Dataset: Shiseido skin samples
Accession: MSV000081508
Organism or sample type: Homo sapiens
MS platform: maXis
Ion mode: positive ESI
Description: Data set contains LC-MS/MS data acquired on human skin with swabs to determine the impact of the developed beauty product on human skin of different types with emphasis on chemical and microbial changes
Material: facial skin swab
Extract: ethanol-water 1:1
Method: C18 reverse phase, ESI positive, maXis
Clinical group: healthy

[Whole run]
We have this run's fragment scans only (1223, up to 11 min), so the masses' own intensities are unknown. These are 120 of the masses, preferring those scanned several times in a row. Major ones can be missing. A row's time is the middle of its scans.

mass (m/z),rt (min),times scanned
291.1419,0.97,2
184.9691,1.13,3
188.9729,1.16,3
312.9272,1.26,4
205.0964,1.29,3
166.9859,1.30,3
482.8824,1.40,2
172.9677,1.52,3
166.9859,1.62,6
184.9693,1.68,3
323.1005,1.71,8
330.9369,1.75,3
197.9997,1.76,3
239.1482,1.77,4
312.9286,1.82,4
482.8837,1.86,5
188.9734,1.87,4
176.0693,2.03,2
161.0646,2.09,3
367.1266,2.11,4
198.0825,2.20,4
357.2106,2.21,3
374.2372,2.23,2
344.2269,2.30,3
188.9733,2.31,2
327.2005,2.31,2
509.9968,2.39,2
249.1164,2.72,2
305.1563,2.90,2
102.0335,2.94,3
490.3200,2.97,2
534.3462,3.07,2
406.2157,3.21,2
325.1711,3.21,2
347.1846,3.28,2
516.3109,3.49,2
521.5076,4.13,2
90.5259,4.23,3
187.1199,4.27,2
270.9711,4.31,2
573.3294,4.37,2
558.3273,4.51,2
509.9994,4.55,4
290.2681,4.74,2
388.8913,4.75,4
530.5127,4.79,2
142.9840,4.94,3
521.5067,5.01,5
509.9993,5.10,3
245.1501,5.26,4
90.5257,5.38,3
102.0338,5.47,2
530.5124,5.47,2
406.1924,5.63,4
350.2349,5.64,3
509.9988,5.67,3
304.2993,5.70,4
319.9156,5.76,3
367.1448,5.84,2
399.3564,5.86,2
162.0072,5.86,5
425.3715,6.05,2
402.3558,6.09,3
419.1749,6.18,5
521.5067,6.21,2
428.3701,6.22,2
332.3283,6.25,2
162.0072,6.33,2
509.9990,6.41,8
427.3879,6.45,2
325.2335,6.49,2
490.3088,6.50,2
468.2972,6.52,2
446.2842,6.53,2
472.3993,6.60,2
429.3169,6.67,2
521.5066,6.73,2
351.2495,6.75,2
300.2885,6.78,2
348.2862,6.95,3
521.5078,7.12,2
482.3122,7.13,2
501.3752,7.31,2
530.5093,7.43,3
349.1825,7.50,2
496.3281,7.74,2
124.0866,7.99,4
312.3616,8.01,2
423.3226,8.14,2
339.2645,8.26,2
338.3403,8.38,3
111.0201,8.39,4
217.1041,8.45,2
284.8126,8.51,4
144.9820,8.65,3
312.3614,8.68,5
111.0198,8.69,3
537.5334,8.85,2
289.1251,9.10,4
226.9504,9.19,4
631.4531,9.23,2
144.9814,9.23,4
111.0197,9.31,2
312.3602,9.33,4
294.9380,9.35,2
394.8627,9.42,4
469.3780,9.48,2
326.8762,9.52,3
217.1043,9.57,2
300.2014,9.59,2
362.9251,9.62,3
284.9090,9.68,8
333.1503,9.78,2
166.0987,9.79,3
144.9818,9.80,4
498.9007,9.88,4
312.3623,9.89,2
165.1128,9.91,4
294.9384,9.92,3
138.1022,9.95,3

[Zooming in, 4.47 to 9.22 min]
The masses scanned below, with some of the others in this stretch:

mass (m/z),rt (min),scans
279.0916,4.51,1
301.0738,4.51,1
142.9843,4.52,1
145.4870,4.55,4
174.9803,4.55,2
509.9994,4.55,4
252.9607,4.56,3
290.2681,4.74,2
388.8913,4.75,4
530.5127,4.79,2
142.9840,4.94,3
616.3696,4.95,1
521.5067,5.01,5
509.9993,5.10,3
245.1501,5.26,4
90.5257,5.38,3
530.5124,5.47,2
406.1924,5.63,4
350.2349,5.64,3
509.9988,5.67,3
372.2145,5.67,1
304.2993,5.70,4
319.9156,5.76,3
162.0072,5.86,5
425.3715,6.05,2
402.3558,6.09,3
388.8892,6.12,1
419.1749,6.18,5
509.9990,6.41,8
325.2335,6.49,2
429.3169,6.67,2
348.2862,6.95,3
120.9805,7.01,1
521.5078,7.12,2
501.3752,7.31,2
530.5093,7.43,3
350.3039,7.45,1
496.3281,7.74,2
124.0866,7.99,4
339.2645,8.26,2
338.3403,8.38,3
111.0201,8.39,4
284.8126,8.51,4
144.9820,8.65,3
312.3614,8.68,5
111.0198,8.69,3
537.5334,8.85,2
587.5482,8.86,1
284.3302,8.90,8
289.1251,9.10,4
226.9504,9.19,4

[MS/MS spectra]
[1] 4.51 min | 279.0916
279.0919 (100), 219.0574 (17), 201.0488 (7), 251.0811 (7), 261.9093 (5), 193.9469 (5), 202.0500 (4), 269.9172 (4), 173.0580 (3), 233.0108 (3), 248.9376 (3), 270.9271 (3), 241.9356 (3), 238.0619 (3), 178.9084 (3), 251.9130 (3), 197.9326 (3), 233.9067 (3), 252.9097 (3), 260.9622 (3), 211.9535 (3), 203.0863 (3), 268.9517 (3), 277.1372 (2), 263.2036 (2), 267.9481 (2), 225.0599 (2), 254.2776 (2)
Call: Best ion formula, uncertain: C18H16OP+. A better scan would help confirm this.

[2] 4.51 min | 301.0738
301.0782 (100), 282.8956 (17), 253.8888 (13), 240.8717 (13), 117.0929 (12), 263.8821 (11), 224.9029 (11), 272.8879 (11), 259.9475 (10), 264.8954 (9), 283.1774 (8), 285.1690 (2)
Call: Best ion formula, uncertain: C18H15NaOP+. This ion alone may not settle the call.

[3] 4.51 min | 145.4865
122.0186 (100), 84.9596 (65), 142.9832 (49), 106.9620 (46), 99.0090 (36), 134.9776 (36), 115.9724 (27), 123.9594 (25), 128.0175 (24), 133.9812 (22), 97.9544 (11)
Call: Reads as inorganic or metal-containing ion. A better scan would help confirm this. Confidence 0.62.

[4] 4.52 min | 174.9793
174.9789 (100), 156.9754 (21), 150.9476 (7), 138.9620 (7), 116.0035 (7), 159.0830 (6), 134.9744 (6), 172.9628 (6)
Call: Reads as inorganic or metal-containing ion. A better scan would help confirm this. Confidence 0.74.

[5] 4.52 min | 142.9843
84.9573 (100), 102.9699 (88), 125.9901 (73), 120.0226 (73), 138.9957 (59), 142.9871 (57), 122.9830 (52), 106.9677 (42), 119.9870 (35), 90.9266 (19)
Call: Reads as inorganic or metal-containing ion. Confidence 0.80.

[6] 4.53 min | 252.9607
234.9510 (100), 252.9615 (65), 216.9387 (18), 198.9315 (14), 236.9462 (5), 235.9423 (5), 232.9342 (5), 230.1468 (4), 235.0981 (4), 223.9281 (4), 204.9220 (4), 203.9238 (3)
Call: Reads as inorganic or metal-containing ion. Confidence 0.80.

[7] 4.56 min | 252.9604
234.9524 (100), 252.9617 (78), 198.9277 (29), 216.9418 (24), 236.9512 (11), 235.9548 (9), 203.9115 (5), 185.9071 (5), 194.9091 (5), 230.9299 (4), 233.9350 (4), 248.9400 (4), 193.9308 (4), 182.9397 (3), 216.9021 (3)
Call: Reads as inorganic or metal-containing ion. Confidence 0.80.

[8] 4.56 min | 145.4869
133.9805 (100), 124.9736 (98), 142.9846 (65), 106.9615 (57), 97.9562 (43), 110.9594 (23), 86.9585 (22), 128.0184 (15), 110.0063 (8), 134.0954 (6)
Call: Reads as inorganic or metal-containing ion. Confidence 0.80.

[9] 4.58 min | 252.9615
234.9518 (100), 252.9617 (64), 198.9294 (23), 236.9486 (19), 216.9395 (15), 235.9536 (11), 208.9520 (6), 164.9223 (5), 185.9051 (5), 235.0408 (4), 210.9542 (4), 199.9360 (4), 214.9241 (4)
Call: Reads as inorganic or metal-containing ion. Confidence 0.80.

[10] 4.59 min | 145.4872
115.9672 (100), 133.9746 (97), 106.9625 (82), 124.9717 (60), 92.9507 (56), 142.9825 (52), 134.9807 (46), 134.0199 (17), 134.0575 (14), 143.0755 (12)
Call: Reads as inorganic or metal-containing ion. A better scan would help confirm this. Confidence 0.71.

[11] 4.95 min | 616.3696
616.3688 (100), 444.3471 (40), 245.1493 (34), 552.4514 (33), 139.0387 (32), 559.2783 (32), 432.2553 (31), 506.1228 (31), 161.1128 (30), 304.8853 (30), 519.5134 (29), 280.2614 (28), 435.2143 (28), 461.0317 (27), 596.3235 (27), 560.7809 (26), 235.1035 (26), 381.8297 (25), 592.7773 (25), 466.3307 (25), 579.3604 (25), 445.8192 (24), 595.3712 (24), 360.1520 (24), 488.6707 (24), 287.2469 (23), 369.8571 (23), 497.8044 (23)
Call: Best ion formula, uncertain: C31H54NO11+. This ion alone may not settle the call. Much of the strong signal is not assigned to this ion.

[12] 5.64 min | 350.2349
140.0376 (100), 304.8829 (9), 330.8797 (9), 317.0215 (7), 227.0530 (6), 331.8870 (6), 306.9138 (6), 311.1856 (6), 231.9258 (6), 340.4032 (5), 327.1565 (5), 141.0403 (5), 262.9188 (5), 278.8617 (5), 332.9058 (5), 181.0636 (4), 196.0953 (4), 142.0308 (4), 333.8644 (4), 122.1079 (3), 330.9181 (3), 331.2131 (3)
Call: Tentatively 2-[methyl(tetradecanoyl)amino]ethanesulfonic acid, CCCCCCCCCCCCCC(=O)N(C)CCS(=O)(=O)O or a related isomer (C17H35NO4S, [M+H]+). Confidence 0.67. Class: Fatty Acyls. A better scan would help confirm this.
Fragment ions:
  140.0376 C3H10NO3S+

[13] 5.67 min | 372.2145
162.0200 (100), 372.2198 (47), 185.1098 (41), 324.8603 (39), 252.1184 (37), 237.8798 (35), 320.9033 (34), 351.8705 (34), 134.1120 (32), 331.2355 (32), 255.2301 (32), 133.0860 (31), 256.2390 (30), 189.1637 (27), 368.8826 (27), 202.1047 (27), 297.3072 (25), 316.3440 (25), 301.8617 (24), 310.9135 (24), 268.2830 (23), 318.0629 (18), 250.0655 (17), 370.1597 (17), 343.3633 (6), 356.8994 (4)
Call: Appears at about the same time as scan 12, and the two masses fit one molecule, C17H35NO4S, as [M+H]+ there and [M+Na]+ here. That would make the ion C17H35NNaO4S+.

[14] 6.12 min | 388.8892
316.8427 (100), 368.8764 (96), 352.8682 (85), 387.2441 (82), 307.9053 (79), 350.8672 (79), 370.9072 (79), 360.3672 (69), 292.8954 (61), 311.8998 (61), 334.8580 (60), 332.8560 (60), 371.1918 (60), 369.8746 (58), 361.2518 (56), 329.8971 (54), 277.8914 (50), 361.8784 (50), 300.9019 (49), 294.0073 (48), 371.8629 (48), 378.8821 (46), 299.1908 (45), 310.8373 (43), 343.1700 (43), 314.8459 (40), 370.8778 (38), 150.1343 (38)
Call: Neutral losses: NH3 to 371.8629, HCN to 361.8784, 2 H2O to 352.8682, 3 H2O to 334.8580.

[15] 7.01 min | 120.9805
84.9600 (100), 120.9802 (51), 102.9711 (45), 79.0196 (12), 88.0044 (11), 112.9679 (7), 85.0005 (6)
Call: Neutral losses: H2O to 102.9711, 2 H2O to 84.9600.

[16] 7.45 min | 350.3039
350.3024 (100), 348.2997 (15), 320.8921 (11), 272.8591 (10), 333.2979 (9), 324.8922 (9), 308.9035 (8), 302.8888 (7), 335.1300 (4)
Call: Best ion formula, uncertain: C20H41NNaO2+. This ion alone may not settle the call.

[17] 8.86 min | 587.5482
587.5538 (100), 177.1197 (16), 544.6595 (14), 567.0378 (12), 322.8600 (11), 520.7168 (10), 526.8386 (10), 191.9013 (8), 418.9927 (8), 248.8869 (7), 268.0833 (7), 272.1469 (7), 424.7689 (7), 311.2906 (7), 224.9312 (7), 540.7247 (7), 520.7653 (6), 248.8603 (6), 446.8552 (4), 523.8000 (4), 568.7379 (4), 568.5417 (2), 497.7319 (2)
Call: Ion formula C36H72N2NaO2+; adduct and structure open. This ion alone may not settle the call.

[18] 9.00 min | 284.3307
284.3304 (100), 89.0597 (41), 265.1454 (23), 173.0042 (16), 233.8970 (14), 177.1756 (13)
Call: Best ion formula, uncertain: C19H42N+.

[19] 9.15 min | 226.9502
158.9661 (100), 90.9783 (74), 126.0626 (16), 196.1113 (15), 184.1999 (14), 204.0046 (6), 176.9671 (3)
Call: Reads as salt cluster ion. A better scan would help confirm this. Confidence 0.95.

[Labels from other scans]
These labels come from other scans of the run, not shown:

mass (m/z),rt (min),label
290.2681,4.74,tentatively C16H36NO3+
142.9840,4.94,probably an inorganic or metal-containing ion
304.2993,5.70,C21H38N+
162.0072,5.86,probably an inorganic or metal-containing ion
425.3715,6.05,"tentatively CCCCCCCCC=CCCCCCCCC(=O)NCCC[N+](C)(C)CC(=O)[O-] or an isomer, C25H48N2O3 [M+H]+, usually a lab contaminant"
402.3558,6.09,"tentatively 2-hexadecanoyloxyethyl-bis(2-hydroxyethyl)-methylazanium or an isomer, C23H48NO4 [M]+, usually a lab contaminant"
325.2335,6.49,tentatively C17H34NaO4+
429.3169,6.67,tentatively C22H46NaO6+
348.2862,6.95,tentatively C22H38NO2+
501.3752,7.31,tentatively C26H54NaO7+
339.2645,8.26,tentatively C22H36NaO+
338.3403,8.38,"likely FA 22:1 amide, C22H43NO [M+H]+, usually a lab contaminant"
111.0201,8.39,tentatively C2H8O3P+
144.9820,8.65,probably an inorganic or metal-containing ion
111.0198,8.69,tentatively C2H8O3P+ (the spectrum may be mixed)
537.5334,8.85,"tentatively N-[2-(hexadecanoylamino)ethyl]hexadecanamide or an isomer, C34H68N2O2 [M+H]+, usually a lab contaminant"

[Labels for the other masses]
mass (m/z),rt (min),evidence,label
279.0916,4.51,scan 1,tentatively C18H16OP+
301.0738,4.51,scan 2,tentatively C18H15NaOP+
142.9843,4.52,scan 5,probably an inorganic or metal-containing ion
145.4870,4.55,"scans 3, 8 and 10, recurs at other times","probably an inorganic or metal-containing ion (perhaps background, or a peak's tail)"
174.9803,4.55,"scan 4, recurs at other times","probably an inorganic or metal-containing ion (perhaps background, or a peak's tail)"
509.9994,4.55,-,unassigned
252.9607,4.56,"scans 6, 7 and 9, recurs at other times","probably an inorganic or metal-containing ion (perhaps background, or a peak's tail)"
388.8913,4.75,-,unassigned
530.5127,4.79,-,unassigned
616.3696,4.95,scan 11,tentatively C31H54NO11+ (the spectrum may be mixed)
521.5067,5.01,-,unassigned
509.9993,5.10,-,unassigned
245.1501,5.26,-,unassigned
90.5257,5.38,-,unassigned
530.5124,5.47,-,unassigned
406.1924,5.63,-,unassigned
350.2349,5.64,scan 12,"tentatively 2-[methyl(tetradecanoyl)amino]ethanesulfonic acid or an isomer, C17H35NO4S [M+H]+"
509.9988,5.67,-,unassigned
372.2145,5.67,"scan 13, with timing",probably [M+Na]+ of the molecule that gives 350.2349 (C17H35NO4S)
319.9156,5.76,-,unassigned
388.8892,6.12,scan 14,unassigned
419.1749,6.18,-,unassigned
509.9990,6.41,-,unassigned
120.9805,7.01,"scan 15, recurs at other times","unassigned (perhaps background, or a peak's tail)"
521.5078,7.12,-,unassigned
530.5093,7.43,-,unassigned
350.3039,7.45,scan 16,tentatively C20H41NNaO2+
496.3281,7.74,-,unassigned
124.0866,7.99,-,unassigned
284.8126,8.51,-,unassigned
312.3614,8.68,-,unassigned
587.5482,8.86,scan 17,probably C36H72N2NaO2+
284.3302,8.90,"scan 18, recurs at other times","tentatively C19H42N+ (perhaps background, or a peak's tail)"
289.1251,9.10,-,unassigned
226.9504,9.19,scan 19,probably a salt cluster ion

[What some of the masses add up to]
- At 5.64 min, 2 masses probably come from one molecule, tentatively 2-[methyl(tetradecanoyl)amino]ethanesulfonic acid or an isomer (C17H35NO4S): 350.2349 [M+H]+ and 372.2145 [M+Na]+.